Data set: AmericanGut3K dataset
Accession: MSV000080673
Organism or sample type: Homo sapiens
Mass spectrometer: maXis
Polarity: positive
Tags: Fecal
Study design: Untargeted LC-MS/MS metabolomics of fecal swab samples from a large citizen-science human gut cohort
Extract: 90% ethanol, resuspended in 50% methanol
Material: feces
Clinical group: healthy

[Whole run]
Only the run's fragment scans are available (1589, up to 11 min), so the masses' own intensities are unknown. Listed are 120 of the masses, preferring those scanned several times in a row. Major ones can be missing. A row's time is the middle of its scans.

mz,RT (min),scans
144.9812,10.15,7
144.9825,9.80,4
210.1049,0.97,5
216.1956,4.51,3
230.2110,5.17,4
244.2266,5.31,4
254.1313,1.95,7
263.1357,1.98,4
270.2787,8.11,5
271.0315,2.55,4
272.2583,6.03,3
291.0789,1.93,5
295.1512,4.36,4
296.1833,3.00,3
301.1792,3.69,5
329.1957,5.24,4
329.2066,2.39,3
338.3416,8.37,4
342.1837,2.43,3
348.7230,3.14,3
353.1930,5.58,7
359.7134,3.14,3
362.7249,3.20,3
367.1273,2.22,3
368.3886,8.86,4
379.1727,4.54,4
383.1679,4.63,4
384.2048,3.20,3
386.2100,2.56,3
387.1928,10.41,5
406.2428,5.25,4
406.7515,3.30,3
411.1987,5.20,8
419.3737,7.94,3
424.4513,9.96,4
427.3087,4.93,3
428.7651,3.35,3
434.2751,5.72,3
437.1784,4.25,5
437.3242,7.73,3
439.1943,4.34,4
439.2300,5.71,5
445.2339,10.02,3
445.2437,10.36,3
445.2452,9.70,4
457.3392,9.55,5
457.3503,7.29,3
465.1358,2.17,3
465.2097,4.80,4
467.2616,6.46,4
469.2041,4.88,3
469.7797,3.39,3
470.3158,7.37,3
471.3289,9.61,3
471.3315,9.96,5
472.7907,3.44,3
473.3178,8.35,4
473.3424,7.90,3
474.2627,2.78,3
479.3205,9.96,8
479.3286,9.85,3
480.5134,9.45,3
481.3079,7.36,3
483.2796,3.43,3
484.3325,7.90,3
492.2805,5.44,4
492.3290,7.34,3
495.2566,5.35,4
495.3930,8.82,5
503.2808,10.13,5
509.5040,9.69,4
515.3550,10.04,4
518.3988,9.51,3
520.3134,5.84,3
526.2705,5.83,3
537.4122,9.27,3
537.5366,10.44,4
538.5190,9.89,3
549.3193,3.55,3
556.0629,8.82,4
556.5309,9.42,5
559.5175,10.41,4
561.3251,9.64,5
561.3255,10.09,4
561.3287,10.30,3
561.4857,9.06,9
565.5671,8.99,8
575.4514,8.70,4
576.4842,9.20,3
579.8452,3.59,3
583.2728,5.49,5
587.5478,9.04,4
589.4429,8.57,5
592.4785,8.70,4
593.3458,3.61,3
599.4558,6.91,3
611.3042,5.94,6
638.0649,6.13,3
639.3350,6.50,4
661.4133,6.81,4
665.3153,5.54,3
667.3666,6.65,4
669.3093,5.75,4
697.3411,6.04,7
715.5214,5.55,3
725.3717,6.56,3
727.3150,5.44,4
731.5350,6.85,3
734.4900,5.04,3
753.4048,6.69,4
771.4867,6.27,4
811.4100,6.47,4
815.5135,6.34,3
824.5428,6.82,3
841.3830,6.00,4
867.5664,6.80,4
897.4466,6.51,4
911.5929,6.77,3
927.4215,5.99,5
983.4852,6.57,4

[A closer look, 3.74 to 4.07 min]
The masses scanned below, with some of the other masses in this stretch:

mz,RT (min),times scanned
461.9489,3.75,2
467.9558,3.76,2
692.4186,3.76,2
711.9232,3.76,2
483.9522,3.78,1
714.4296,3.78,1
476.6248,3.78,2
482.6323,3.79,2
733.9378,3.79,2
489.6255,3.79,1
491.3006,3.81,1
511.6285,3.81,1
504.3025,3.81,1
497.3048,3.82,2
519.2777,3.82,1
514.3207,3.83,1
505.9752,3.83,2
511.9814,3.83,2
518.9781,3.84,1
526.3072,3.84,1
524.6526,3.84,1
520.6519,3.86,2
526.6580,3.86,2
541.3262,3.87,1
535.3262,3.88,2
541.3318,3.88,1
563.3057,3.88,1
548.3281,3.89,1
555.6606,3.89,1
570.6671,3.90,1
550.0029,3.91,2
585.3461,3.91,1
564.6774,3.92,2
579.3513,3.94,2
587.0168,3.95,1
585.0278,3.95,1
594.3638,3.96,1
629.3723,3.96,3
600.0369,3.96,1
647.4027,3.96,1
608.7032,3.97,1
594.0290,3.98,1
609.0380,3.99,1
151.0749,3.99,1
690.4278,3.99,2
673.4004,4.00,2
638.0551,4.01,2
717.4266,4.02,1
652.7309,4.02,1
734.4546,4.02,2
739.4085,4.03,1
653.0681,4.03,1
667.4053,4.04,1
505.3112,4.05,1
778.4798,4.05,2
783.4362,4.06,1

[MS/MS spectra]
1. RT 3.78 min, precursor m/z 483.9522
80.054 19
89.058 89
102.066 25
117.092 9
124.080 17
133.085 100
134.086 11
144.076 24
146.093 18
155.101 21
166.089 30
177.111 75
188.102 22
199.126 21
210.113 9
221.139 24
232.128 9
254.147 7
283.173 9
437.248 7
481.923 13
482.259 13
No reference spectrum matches. Formula: undetermined. Small ions: 144.076 C5H10N3O2+, 117.092 C6H13O2+.

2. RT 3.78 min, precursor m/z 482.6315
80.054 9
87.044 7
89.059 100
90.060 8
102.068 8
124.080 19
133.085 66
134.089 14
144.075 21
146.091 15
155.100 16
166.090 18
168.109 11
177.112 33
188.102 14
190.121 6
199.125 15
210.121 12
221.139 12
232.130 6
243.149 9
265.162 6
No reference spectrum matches. Formula: undetermined. Small ions: 146.091 C5H12N3O2+, 89.059 C4H9O2+, 87.044 C4H7O2+. Possible markers: 89.059 (polyethylene glycol unit).

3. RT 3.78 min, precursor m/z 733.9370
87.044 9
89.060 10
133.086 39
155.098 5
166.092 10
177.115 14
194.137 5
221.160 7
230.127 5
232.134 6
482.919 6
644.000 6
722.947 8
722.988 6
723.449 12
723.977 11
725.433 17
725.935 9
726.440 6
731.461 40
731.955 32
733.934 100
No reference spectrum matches. Formula: undetermined. Small ions: 133.086 C6H13O3+, 89.060 C4H9O2+, 87.044 C4H7O2+. Possible markers: 133.086 (polyethylene glycol unit), 89.060 (polyethylene glycol unit).

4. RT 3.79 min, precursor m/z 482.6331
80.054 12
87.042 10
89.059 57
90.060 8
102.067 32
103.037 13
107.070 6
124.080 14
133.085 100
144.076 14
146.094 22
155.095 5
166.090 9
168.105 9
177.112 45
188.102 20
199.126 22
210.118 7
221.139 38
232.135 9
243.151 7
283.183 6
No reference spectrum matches. Formula: undetermined. Small ions: 107.070 C4H11O3+, 89.059 C4H9O2+. Possible markers: 89.059 (polyethylene glycol unit).

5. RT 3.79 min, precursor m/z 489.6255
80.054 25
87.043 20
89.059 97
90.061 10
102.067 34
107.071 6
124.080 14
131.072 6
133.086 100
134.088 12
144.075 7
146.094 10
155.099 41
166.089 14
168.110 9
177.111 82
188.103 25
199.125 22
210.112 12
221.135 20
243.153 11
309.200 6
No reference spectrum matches. Formula: undetermined. Small ions: 133.086 C6H13O3+, 107.071 C4H11O3+, 89.059 C4H9O2+, 87.043 C4H7O2+. Possible markers: 133.086 (polyethylene glycol unit), 89.059 (polyethylene glycol unit).

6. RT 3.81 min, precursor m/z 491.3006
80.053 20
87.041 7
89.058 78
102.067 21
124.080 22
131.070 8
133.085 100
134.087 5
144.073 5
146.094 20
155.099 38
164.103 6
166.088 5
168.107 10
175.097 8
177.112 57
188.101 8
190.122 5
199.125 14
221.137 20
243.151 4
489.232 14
Ion formula probably C28H43O7+. A better scan would help confirm this. (p = 0.77).
Peak formulas, by exact mass:
m/z 131.070 C6H11O3+
m/z 175.097 C8H15O4+

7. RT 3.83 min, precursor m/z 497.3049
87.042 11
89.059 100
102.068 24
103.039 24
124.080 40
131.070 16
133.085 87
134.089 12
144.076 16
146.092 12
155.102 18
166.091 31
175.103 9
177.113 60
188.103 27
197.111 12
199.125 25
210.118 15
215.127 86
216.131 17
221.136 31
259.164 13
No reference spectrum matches. Formula: undetermined. Small ions: 131.070 C6H11O3+, 103.039 C4H7O3+, 89.059 C4H9O2+. Possible markers: 89.059 (polyethylene glycol unit).

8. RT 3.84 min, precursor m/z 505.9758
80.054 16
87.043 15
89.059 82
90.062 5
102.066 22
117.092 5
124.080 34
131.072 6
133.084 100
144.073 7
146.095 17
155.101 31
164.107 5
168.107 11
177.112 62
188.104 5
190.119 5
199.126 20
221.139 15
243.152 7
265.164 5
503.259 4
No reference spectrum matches. Formula: undetermined. Small ions: 117.092 C6H13O2+, 89.059 C4H9O2+. Possible markers: 89.059 (polyethylene glycol unit).

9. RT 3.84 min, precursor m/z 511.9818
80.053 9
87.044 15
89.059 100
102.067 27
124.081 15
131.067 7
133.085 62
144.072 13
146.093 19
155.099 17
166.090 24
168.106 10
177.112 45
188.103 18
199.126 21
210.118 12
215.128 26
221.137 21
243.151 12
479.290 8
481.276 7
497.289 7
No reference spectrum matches. Formula: undetermined. Small ions: 89.059 C4H9O2+, 87.044 C4H7O2+. Possible markers: 89.059 (polyethylene glycol unit).

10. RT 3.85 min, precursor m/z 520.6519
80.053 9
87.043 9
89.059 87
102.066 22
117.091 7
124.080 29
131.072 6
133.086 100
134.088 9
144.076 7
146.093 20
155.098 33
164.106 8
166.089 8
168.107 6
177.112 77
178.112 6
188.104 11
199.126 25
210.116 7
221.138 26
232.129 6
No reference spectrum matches. Formula: undetermined. Small ions: 144.076 C5H10N3O2+, 89.059 C4H9O2+, 87.043 C4H7O2+. Possible markers: 89.059 (polyethylene glycol unit).

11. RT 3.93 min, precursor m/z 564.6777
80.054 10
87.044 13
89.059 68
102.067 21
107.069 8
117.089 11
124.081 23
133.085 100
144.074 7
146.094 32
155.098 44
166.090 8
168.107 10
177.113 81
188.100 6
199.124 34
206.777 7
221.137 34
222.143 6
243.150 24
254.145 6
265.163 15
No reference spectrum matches. Formula: undetermined. Small ions: 89.059 C4H9O2+, 87.044 C4H7O2+. Possible markers: 89.059 (polyethylene glycol unit).

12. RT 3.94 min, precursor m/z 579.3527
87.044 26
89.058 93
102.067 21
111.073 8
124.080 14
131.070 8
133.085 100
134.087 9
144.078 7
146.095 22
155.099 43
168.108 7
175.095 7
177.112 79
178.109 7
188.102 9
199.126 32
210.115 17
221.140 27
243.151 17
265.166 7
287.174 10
Ion formula probably C32H51O9+. A better scan would help confirm this.

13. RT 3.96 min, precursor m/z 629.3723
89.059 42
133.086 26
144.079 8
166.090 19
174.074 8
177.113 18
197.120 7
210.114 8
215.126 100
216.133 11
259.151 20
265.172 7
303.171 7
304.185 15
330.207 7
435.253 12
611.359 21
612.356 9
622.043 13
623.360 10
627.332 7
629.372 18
Ion formula probably C29H57O14+. A better scan would help confirm this.

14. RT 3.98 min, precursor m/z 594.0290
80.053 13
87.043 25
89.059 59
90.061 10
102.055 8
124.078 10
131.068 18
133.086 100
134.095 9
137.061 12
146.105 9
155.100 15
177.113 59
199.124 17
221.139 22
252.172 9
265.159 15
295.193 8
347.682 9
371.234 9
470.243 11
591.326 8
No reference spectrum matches. Formula: undetermined. Small ions: 102.055 C4H8NO2+, 89.059 C4H9O2+. Possible markers: 89.059 (polyethylene glycol unit).

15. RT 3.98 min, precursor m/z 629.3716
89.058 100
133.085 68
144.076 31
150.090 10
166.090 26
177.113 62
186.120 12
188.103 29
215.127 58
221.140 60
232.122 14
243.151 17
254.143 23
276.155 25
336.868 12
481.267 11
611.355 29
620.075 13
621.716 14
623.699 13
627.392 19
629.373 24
Ion formula probably C29H57O14+. A better scan would help confirm this.

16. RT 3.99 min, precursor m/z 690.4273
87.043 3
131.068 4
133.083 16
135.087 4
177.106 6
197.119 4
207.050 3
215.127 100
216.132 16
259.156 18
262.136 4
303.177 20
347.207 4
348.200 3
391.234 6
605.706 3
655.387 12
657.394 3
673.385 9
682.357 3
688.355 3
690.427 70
Ion C31H64NO15+, likely [M+NH4]+ of C31H60O15; structure open. (p = 0.88).
Ranked candidates for C31H60O15 [M+NH4]+:
O=C(O)CCCCCCCC(=O)OCCOCCOCCOCCOCCOCCOCCOCCOCCOCCOCCO (in silico) (19%)
not listed (81%)
Peak formulas, by exact mass:
m/z 215.127 C11H19O4+
m/z 259.156 C16H21NO2+•
m/z 655.387 C31H59O14+
m/z 690.427 C31H64NO15+ precursor

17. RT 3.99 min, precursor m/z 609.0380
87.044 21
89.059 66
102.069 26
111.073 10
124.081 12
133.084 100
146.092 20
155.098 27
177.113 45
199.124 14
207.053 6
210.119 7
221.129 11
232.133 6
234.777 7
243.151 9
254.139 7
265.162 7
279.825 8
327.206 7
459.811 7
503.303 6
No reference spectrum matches. Formula: undetermined. Small ions: 89.059 C4H9O2+, 87.044 C4H7O2+. Possible markers: 89.059 (polyethylene glycol unit).

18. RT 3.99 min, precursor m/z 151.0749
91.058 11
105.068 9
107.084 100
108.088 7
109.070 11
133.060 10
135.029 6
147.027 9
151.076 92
Ion formula probably C9H11O2+. A better scan would help confirm this.

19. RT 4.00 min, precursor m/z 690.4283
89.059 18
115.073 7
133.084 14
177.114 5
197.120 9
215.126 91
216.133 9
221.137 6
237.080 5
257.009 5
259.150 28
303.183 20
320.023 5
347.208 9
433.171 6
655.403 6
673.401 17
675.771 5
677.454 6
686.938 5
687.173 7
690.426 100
Composition C31H64NO15+; not identified further. A better scan would help confirm this.

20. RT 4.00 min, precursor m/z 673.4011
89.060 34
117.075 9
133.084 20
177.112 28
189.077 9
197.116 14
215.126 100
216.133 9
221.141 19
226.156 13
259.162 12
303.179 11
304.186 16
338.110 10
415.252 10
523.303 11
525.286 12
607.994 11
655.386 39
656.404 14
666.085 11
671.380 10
Comes out with scan 16, and together they fit one molecule, C31H60O15, as [M+NH4]+ there and [M+H]+ here. So this ion is probably C31H61O15+.
Peak formulas, by exact mass:
m/z 89.060 C4H9O2+
m/z 197.116 C11H17O3+
m/z 215.126 C11H19O4+
m/z 303.179 C15H27O6+
m/z 415.252 C18H39O10+
m/z 525.286 C24H45O12+
m/z 655.386 C31H59O14+

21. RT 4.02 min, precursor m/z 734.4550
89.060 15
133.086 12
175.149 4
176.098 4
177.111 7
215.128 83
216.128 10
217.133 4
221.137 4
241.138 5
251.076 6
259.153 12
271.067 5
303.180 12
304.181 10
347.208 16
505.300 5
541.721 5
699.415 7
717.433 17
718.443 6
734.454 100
Ion C33H68NO16+, likely [M+NH4]+ of C33H64O16; structure open. (p = 0.88).
Ranked candidates for C33H64O16 [M+NH4]+:
O=C(O)CCCCCCCC(=O)OCCOCCOCCOCCOCCOCCOCCOCCOCCOCCOCCOCCO (in silico) (19%)
not listed (81%)
Peak formulas, by exact mass:
m/z 89.060 C4H9O2+
m/z 133.086 C6H13O3+
m/z 175.149 C13H19+
m/z 215.128 C11H19O4+
m/z 221.137 C10H21O5+
m/z 251.076 C9H15O8+
m/z 259.153 C13H23O5+
m/z 303.180 C15H27O6+
m/z 304.181 C22H24O+•
m/z 347.208 C20H29NO4+•
m/z 699.415 C33H63O15+
m/z 734.454 C33H68NO16+ precursor

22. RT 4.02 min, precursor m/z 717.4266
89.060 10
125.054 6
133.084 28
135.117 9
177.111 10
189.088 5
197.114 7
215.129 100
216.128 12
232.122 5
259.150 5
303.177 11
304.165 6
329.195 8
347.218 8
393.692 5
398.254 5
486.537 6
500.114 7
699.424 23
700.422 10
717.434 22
Comes out with scan 21, and together they fit one molecule, C33H64O16, as [M+NH4]+ there and [M+H]+ here. So this ion is probably C33H65O16+.

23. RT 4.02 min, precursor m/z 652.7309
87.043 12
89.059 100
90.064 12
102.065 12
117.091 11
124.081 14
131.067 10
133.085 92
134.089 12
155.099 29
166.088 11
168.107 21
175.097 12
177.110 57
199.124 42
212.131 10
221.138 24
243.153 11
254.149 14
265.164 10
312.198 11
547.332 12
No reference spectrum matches. Formula: undetermined. Small ions: 102.065 C3H8N3O+, 89.059 C4H9O2+. Possible markers: 89.059 (polyethylene glycol unit).

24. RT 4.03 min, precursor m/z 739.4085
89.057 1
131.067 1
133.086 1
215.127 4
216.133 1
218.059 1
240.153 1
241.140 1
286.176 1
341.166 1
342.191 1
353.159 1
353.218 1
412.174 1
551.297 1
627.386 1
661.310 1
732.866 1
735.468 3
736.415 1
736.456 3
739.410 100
Appears at about the same time as scan 21, and the two masses fit one molecule, C33H64O16, as [M+NH4]+ there and [M+Na]+ here. The ion is then C33H64NaO16+.

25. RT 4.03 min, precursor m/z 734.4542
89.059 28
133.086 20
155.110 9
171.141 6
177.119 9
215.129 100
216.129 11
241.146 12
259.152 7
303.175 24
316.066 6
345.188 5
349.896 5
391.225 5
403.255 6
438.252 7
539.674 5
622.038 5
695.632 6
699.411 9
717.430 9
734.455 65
Composition C33H68NO16+; not identified further. A better scan would help confirm this. (p = 0.93).
Peak formulas, by exact mass:
m/z 89.059 C4H9O2+
m/z 133.086 C6H13O3+
m/z 215.129 C14H17NO+•
m/z 241.146 C16H19NO+•
m/z 303.175 C22H23O+
m/z 316.066 C12H14NO9+
m/z 345.188 C17H29O7+
m/z 391.225 C26H31O3+
m/z 699.411 C33H63O15+
m/z 734.455 C33H68NO16+ precursor

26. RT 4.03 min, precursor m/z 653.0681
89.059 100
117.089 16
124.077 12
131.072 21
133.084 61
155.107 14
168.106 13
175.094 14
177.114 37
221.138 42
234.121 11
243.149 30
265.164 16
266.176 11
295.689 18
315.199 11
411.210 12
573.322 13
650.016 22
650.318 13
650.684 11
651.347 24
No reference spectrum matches. Formula: undetermined. Small ions: 155.107 C9H15O2+, 89.059 C4H9O2+. Possible markers: 89.059 (polyethylene glycol unit).

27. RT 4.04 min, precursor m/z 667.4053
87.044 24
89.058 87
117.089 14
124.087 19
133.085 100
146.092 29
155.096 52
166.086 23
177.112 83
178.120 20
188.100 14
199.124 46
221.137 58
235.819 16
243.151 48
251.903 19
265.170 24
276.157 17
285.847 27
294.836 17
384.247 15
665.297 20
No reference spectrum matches. Formula: undetermined. Small ions: 146.092 C5H12N3O2+, 89.058 C4H9O2+, 87.044 C4H7O2+. Possible markers: 89.058 (polyethylene glycol unit).

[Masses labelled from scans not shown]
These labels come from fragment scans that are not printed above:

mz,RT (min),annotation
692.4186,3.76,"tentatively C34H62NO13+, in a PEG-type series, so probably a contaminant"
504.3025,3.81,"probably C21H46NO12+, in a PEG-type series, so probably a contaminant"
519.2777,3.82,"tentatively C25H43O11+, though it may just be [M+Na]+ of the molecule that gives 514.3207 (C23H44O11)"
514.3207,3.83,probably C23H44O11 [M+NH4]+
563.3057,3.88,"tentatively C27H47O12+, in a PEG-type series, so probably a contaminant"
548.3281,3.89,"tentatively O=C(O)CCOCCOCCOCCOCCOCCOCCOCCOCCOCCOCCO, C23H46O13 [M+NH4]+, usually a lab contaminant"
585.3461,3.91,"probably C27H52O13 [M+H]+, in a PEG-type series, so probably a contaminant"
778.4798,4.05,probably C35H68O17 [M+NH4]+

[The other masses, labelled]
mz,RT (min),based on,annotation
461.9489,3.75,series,"likely a PEG-type polymer or detergent, in a series 44.026 Da apart in neutral mass"
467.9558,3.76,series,"likely a PEG-type polymer or detergent, in a series 44.026 Da apart in neutral mass"
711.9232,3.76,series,"likely a PEG-type polymer or detergent, in a series 44.026 Da apart in neutral mass"
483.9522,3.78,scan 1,unassigned
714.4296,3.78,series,"likely a PEG-type polymer or detergent, in a series 44.026 Da apart in neutral mass"
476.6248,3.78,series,"likely a PEG-type polymer or detergent, in a series 44.026 Da apart in neutral mass"
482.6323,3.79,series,"likely a PEG-type polymer or detergent, in a series 44.026 Da apart in neutral mass"
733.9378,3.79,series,"likely a PEG-type polymer or detergent, in a series 44.026 Da apart in neutral mass"
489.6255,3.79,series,"likely a PEG-type polymer or detergent, in a series 44.026 Da apart in neutral mass"
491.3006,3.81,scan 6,"tentatively C28H43O7+, in a PEG-type series, so probably a contaminant"
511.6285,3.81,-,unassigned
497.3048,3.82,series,"likely a PEG-type polymer or detergent, in a series 44.026 Da apart in neutral mass"
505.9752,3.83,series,"likely a PEG-type polymer or detergent, in a series 44.026 Da apart in neutral mass"
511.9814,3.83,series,"likely a PEG-type polymer or detergent, in a series 44.026 Da apart in neutral mass"
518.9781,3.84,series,"likely a PEG-type polymer or detergent, in a series 44.026 Da apart in neutral mass"
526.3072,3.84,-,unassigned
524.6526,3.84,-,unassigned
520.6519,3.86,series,"likely a PEG-type polymer or detergent, in a series 44.026 Da apart in neutral mass"
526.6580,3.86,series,"likely a PEG-type polymer or detergent, in a series 44.026 Da apart in neutral mass"
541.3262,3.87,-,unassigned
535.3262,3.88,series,"likely a PEG-type polymer or detergent, in a series 44.026 Da apart in neutral mass"
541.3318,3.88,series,"likely a PEG-type polymer or detergent, in a series 44.026 Da apart in neutral mass"
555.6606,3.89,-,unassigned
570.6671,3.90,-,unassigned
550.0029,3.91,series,"likely a PEG-type polymer or detergent, in a series 44.026 Da apart in neutral mass"
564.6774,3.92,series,"likely a PEG-type polymer or detergent, in a series 44.026 Da apart in neutral mass"
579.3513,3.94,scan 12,"tentatively C32H51O9+, in a PEG-type series, so probably a contaminant"
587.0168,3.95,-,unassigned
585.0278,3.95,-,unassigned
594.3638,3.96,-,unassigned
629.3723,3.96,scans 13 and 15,"tentatively C29H57O14+, in a PEG-type series, so probably a contaminant"
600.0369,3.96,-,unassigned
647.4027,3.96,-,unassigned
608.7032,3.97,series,"likely a PEG-type polymer or detergent, in a series 44.026 Da apart in neutral mass"
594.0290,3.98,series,"likely a PEG-type polymer or detergent, in a series 44.026 Da apart in neutral mass"
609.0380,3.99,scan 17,unassigned
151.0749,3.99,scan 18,tentatively C9H11O2+
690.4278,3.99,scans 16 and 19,probably C31H60O15 [M+NH4]+
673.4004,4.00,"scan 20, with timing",probably [M+H]+ of the molecule that gives 690.4278 (C31H60O15)
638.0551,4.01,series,"likely a PEG-type polymer or detergent, in a series 44.026 Da apart in neutral mass"
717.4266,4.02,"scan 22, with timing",probably [M+H]+ of the molecule that gives 734.4546 (C33H64O16)
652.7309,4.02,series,"likely a PEG-type polymer or detergent, in a series 44.026 Da apart in neutral mass"
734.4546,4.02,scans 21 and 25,probably C33H64O16 [M+NH4]+
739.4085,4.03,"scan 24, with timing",probably [M+Na]+ of the molecule that gives 734.4546 (C33H64O16)
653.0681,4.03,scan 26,unassigned
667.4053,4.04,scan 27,unassigned
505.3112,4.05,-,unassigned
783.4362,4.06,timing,probably [M+Na]+ of the molecule that gives 778.4798 (C35H68O17)

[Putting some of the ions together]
- At 3.99 min, 2 masses probably come from one molecule, C31H60O15: 690.4278 [M+NH4]+ and 673.4004 [M+H]+.
- At 4.02 min, 3 masses probably come from one molecule, C33H64O16: 734.4546 [M+NH4]+, 717.4266 [M+H]+ and 739.4085 [M+Na]+.
- At 4.05 min, 2 masses probably come from one molecule, C35H68O17: 778.4798 [M+NH4]+ and 783.4362 [M+Na]+.